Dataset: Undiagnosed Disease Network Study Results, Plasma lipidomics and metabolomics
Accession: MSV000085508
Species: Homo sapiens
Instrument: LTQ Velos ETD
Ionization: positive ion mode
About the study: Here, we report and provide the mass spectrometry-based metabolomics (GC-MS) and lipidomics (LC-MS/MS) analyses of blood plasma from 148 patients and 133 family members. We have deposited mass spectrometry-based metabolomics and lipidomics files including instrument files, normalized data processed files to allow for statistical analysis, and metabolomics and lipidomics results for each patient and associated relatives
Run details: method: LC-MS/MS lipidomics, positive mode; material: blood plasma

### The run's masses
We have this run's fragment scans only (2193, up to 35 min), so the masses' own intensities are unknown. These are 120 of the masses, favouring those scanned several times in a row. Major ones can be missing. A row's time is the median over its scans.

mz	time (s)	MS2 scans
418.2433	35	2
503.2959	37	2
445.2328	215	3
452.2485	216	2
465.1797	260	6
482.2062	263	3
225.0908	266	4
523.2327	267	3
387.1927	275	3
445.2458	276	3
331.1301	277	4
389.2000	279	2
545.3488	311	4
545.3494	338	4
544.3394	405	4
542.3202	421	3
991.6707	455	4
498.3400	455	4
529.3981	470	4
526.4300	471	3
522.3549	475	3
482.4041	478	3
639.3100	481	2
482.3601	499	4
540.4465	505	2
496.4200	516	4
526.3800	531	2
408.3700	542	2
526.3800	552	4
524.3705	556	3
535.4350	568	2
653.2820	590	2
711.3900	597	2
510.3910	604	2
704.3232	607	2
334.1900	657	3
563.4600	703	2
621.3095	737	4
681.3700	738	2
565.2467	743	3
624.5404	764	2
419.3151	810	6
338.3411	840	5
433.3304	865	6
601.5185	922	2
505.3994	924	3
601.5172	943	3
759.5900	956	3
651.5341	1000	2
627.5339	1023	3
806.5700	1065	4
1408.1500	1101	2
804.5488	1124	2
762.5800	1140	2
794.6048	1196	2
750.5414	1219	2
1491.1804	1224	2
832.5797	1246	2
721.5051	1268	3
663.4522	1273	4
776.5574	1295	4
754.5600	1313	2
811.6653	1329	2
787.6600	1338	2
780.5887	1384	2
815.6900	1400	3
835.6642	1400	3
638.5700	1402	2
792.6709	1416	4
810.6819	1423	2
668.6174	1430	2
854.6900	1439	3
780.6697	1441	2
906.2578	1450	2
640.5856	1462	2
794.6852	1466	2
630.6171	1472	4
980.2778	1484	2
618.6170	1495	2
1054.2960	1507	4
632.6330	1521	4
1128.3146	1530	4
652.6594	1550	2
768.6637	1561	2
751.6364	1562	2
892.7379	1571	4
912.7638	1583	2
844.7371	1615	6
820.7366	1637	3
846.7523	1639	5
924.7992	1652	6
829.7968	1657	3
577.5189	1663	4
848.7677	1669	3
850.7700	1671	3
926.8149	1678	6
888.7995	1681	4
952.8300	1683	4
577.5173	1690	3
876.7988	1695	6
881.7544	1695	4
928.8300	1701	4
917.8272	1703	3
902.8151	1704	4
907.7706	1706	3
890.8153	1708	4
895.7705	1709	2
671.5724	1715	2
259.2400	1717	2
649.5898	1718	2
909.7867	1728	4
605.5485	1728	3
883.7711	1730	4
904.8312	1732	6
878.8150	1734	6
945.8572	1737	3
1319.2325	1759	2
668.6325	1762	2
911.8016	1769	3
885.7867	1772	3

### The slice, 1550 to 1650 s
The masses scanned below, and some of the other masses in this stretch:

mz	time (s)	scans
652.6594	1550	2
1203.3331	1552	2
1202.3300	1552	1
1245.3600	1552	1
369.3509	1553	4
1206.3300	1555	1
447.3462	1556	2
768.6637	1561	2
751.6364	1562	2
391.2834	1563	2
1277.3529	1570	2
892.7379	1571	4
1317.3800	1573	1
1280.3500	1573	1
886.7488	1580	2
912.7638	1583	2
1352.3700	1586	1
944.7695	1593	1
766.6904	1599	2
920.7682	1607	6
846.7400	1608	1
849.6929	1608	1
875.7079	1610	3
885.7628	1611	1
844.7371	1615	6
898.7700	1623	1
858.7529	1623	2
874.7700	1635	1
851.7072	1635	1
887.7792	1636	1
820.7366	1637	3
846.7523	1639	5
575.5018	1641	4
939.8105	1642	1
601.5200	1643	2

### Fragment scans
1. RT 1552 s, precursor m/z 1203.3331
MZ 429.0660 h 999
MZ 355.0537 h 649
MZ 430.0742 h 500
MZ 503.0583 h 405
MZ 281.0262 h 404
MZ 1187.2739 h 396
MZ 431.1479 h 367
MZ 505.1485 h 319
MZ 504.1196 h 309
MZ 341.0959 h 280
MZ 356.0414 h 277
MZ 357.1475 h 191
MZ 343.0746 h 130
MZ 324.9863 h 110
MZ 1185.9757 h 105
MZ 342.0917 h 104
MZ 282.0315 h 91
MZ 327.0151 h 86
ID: Reads as siloxane background ion. This scan alone may not settle the call. Estimated probability 0.93.

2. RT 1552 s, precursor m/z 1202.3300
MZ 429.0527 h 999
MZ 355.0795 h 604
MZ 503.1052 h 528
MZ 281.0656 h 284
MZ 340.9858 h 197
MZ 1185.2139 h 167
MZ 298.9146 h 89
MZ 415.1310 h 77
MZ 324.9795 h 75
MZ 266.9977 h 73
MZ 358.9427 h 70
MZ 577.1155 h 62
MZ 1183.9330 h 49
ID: Reads as siloxane background ion. This scan alone may not settle the call. Estimated probability 0.93.

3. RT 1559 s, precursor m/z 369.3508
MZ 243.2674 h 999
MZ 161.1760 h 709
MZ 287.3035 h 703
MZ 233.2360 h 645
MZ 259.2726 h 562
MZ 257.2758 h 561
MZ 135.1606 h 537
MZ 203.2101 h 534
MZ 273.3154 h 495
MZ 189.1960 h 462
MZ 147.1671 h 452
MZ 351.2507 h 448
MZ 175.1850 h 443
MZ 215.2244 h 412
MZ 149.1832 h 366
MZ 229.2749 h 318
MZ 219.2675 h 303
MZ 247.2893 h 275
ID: Ion formula C27H45+; adduct and structure open. This scan alone may not settle the call. Some main peaks are unassigned, so the spectrum may be mixed.

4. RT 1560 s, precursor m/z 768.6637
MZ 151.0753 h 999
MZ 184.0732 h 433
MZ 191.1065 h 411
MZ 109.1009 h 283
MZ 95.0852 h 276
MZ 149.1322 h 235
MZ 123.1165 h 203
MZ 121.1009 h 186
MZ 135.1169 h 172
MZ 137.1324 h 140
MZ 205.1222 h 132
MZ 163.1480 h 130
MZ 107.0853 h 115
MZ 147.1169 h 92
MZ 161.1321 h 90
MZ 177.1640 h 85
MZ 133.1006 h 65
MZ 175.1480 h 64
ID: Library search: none. No formula scored well. Small ions: 163.1480 C12H19+, 161.1321 C12H17+, 151.0753 C9H11O2+, 149.1322 C11H17+, 147.1169 C11H15+, 137.1324 C10H17+, 135.1169 C10H15+, 133.1006 C10H13+, 123.1165 C9H15+, 121.1009 C9H13+, 109.1009 C8H13+, 107.0853 C8H11+, 95.0852 C7H11+.

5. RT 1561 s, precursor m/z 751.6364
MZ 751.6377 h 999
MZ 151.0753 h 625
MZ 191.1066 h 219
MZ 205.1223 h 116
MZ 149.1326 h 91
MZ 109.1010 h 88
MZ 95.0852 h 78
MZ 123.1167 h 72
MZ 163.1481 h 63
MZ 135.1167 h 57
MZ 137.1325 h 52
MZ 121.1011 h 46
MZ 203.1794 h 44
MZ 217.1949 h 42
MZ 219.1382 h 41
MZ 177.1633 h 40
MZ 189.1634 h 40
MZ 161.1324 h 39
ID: Tentative composition C53H83O2+. Estimated probability 0.76. Class: Prenol lipids.
Peak formulas, by exact mass: 751.6377 precursor; 219.1382 C14H19O2+; 217.1949 C16H25+; 205.1223 C13H17O2+; 203.1794 C15H23+; 191.1066 C12H15O2+; 189.1634 C14H21+; 177.1633 C13H21+; 163.1481 C12H19+; 161.1324 C12H17+; 151.0753 C9H11O2+; 149.1326 C11H17+; 137.1325 C10H17+; 135.1167 C10H15+; 123.1167 C9H15+; 121.1011 C9H13+; 109.1010 C8H13+; 95.0852 C7H11+
Possible structures for C53H82O2 [M+H]+ (probability): plastochromanol 8, CC(C)=CCCC(C)=CCCC(C)=CCCC(C)=CCCC(C)=CCCC(C)=CCCC(C)=CCCC(C)=CCCC1(C)CCc2cc(O)c(C)c(C)c2O1, p=0.16; plastoquinol-9, CC(C)=CCCC(C)=CCCC(C)=CCCC(C)=CCCC(C)=CCCC(C)=CCCC(C)=CCCC(C)=CCCC(C)=CCc1cc(O)c(C)c(C)c1O, p=0.15; none of these, p=0.69

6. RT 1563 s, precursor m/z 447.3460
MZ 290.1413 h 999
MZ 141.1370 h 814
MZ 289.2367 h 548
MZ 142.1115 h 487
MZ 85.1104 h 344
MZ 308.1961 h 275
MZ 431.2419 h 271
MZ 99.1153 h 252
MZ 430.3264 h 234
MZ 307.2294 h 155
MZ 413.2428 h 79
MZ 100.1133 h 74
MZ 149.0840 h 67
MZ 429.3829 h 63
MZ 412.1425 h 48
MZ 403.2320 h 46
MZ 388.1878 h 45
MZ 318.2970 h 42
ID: Tentative composition C28H47O4+. Some main peaks are unassigned, so the spectrum may be mixed.

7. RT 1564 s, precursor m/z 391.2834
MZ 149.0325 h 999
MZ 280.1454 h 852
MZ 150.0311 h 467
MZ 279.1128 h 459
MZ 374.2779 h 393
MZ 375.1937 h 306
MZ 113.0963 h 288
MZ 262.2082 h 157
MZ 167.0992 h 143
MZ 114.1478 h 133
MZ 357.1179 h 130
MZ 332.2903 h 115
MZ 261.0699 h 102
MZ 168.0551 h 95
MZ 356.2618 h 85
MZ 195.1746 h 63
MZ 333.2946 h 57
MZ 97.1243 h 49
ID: Tentative composition C24H39O4+. Some main peaks are unassigned, so the spectrum may be mixed.

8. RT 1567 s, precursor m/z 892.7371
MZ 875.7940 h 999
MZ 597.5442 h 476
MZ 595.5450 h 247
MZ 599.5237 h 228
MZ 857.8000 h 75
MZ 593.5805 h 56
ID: Tentative composition C57H98NO6+.

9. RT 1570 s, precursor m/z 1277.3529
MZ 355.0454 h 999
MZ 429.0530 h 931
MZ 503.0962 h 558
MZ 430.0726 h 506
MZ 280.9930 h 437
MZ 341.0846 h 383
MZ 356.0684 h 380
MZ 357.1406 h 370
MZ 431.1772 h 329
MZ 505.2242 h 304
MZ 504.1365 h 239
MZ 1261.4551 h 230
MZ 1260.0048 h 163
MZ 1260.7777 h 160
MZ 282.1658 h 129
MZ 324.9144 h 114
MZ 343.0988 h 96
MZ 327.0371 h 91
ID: Reads as siloxane background ion. This scan alone may not settle the call. Estimated probability 0.93.

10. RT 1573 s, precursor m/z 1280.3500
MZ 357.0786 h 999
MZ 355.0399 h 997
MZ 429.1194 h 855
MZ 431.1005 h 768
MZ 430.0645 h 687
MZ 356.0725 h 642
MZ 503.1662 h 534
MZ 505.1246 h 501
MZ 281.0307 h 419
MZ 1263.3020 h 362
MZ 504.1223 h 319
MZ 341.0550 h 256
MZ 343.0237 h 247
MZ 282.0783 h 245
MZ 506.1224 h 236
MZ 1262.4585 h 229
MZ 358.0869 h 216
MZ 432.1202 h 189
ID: Reads as siloxane background ion. This scan alone may not settle the call. Estimated probability 0.93.

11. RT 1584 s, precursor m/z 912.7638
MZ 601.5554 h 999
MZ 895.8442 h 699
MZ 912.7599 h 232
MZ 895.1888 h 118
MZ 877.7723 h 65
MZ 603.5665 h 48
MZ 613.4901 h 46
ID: Tentative composition C57H102NO7+.
Peak formulas, by exact mass: 912.7599 precursor; 601.5554 C40H73O3+

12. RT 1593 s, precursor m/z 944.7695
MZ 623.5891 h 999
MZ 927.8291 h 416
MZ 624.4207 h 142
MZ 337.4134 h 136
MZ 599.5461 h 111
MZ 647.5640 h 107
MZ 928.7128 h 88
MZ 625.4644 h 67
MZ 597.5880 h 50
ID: Tentative composition C61H102NO6+. This scan alone may not settle the call.

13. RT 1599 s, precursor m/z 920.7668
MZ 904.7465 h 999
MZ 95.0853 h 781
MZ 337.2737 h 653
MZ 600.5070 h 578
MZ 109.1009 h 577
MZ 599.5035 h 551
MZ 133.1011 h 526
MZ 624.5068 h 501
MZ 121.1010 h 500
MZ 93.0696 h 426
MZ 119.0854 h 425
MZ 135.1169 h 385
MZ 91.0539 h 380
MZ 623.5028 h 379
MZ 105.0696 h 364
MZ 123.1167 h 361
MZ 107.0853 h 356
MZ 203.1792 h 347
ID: triacylglycerol; TG 56:8; C59H98O6; [M+NH4]+. Only the total of carbons and double bonds is known.
Peak formulas, by exact mass: 623.5028 C41H67O4+; 599.5035 C39H67O4+; 337.2737 C21H37O3+; 203.1792 C15H23+; 135.1169 C10H15+; 133.1011 C10H13+; 123.1167 C9H15+; 121.1010 C9H13+; 119.0854 C9H11+; 109.1009 C8H13+; 107.0853 C8H11+; 105.0696 C8H9+; 95.0853 C7H11+; 93.0696 C7H9+; 91.0539 C7H7+

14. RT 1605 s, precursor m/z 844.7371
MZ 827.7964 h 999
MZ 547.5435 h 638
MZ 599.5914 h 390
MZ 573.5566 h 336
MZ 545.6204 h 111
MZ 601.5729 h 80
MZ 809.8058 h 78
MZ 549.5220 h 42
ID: Tentative composition C53H98NO6+. This scan alone may not settle the call.

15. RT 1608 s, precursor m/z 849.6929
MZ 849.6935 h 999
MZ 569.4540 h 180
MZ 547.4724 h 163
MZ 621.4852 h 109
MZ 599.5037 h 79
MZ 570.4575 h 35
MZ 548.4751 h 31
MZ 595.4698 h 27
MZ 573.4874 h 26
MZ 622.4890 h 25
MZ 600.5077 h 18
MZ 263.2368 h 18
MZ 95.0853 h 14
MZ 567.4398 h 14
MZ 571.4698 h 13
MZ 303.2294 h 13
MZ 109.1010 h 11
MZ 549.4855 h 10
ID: Tentative composition C53H94NaO6+.
Peak formulas, by exact mass: 849.6935 precursor; 621.4852 C39H66NaO4+; 599.5037 C39H67O4+; 573.4874 C37H65O4+; 567.4398 C37H59O4+; 547.4724 C35H63O4+; 303.2294 C18H32NaO2+; 263.2368 C18H31O+; 109.1010 C8H13+; 95.0853 C7H11+

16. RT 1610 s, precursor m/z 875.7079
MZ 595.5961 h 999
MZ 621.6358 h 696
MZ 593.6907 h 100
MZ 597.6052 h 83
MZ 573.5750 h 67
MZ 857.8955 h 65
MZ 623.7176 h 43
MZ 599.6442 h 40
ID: Ion formula C55H96NaO6+; adduct and structure open. This scan alone may not settle the call.

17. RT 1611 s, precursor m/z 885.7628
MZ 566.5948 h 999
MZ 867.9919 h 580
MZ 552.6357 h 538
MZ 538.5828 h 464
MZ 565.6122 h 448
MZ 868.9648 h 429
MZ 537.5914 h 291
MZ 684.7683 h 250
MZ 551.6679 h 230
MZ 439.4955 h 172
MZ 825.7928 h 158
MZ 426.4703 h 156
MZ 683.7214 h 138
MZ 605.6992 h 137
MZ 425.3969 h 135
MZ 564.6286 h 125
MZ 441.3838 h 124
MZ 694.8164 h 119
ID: Tentative composition C55H101N2O6+. This ion alone may not settle the call.

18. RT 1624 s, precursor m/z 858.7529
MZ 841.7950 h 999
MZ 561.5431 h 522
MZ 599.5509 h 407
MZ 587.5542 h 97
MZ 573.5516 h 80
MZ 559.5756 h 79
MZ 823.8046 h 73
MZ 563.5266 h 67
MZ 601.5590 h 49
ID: Tentative composition C54H100NO6+. Some main peaks are unassigned, so the spectrum may be mixed.

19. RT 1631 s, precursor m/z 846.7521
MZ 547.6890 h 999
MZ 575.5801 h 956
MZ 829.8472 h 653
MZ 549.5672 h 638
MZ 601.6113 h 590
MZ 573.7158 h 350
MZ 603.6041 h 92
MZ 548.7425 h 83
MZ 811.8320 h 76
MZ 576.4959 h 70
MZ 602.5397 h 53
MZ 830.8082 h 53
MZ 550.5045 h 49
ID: Ion formula C53H100NO6+; adduct and structure open. This scan alone may not settle the call.

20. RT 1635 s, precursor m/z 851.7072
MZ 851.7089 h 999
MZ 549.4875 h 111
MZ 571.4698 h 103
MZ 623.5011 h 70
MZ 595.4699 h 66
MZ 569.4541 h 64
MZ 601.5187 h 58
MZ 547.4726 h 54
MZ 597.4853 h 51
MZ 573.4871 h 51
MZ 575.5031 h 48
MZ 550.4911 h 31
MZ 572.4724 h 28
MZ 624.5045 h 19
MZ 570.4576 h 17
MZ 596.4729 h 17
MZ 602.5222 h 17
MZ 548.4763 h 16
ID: Likely formula C53H96O6 ([M+Na]+, ion C53H96NaO6+). Estimated probability 0.93. Class: Glycerolipids.
Peak formulas, by exact mass: 851.7089 precursor; 623.5011 C39H68NaO4+; 601.5187 C39H69O4+; 595.4699 C37H64NaO4+; 575.5031 C37H67O4+; 573.4871 C37H65O4+; 549.4875 C35H65O4+; 547.4726 C35H63O4+

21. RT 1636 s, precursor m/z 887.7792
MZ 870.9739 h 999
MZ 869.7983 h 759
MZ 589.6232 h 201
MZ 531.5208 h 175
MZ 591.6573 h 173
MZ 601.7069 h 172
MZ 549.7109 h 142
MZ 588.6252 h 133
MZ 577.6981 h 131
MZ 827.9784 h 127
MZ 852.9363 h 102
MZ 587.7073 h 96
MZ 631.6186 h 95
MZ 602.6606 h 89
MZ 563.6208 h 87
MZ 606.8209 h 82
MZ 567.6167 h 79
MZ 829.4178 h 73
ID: Tentative composition C55H103N2O6+. This ion alone may not settle the call.

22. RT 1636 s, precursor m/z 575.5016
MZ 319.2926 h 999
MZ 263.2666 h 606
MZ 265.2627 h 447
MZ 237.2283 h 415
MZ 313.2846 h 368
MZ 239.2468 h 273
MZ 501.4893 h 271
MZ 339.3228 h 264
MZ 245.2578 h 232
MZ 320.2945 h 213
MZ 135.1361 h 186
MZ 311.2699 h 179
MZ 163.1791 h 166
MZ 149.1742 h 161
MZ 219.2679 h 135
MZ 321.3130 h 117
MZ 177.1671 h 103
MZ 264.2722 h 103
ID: Ion formula C37H67O4+; adduct and structure open. This scan alone may not settle the call.

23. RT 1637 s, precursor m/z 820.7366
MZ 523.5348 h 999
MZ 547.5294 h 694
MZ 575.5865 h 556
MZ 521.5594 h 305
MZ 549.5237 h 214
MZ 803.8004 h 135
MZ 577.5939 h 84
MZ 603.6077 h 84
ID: Ion formula C51H98NO6+; adduct and structure open. This scan alone may not settle the call.

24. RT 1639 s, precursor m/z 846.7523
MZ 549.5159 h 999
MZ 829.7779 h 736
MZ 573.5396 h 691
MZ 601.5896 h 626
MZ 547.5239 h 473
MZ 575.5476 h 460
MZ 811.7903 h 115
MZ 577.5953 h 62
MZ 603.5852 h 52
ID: Elutes with scan 20, and together they fit one molecule, C53H96O6, as [M+Na]+ there and [M+NH4]+ here. That would make the ion C53H100NO6+.

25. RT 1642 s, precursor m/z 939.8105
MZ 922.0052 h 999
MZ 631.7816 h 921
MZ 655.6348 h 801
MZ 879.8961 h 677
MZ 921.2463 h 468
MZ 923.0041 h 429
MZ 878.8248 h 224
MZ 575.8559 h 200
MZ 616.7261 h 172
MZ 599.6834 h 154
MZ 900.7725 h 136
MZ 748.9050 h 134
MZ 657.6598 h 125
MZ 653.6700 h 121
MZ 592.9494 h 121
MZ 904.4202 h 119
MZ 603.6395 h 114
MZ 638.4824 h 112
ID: Ion formula C59H107N2O6+; adduct and structure open. This ion alone may not settle the call.

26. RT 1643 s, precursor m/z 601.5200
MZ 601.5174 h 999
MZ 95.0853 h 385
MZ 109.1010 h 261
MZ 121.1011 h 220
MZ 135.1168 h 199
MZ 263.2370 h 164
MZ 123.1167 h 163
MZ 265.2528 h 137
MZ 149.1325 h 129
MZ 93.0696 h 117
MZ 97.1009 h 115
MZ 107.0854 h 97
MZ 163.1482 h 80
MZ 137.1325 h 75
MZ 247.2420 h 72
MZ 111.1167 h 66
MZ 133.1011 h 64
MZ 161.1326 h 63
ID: Likely formula C39H70O5 ([M+H-H2O]+, ion C39H69O4+). Estimated probability 0.85.
Peak formulas, by exact mass: 601.5174 precursor; 265.2528 C18H33O+; 263.2370 C18H31O+; 247.2420 C18H31+; 163.1482 C12H19+; 161.1326 C12H17+; 149.1325 C11H17+; 137.1325 C10H17+; 135.1168 C10H15+; 133.1011 C10H13+; 123.1167 C9H15+; 121.1011 C9H13+; 111.1167 C8H15+; 109.1010 C8H13+; 107.0854 C8H11+; 97.1009 C7H13+; 95.0853 C7H11+; 93.0696 C7H9+

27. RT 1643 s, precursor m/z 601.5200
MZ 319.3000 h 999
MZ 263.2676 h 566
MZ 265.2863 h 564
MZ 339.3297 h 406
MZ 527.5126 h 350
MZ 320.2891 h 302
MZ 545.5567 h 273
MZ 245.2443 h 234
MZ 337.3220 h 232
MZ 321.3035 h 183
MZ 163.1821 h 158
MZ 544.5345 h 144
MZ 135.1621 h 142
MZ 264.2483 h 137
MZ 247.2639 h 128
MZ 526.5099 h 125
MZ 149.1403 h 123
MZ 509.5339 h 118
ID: Tentative composition C39H69O4+. This scan alone may not settle the call.

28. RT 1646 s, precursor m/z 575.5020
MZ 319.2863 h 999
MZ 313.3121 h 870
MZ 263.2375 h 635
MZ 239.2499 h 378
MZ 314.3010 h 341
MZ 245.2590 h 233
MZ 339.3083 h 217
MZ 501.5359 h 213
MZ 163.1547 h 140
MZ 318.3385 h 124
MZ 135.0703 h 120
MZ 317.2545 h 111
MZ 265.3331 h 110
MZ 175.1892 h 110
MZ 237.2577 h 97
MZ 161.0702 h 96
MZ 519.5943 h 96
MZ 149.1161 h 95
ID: Tentative composition C37H67O4+.

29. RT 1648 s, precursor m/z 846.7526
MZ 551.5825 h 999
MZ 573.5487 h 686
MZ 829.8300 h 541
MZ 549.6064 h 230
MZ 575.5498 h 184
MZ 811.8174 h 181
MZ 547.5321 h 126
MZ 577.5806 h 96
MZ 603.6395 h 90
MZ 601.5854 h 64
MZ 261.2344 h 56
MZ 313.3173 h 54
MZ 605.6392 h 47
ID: This mass peaks at the same time as that of scan 20, and together they fit one molecule, C53H96O6, as [M+Na]+ there and [M+NH4]+ here. The ion is then C53H100NO6+.

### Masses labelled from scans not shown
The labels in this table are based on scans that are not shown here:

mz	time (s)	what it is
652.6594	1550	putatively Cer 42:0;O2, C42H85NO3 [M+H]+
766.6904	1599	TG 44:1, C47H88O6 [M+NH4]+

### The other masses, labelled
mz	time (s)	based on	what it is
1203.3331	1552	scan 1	probably a siloxane background ion
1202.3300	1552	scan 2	probably a siloxane background ion
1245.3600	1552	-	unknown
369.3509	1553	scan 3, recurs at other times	probably C27H45+ (the spectrum may be mixed) (perhaps background, or a peak's tail)
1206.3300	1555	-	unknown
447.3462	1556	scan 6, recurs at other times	tentatively C28H47O4+ (the spectrum may be mixed) (perhaps background, or a peak's tail)
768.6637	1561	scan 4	unknown
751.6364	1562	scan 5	tentatively C53H83O2+
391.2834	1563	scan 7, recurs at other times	tentatively C24H39O4+ (the spectrum may be mixed) (perhaps background, or a peak's tail)
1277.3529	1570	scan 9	probably a siloxane background ion
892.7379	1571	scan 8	tentatively C57H98NO6+
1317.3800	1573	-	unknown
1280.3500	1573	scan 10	probably a siloxane background ion
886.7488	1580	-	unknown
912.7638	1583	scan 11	tentatively C57H102NO7+
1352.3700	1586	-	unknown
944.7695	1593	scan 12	tentatively C61H102NO6+
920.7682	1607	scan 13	TG 56:8, C59H98O6 [M+NH4]+
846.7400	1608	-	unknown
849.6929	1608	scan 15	tentatively C53H94NaO6+
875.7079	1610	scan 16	probably C55H96NaO6+
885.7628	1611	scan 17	tentatively C55H101N2O6+
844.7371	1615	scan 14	tentatively C53H98NO6+
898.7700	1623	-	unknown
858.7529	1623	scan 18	tentatively C54H100NO6+ (the spectrum may be mixed)
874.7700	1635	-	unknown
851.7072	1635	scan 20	probably C53H96O6 [M+Na]+
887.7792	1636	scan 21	tentatively C55H103N2O6+
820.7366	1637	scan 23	probably C51H98NO6+
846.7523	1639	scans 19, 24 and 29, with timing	probably [M+NH4]+ of the molecule that gives 851.7072 (C53H96O6)
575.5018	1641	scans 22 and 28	probably C37H67O4+
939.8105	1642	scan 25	probably C59H107N2O6+
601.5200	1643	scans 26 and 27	probably C39H70O5 [M+H-H2O]+

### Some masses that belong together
- At 1635 s, 2 masses probably come from one molecule, C53H96O6: 851.7072 [M+Na]+ and 846.7523 [M+NH4]+.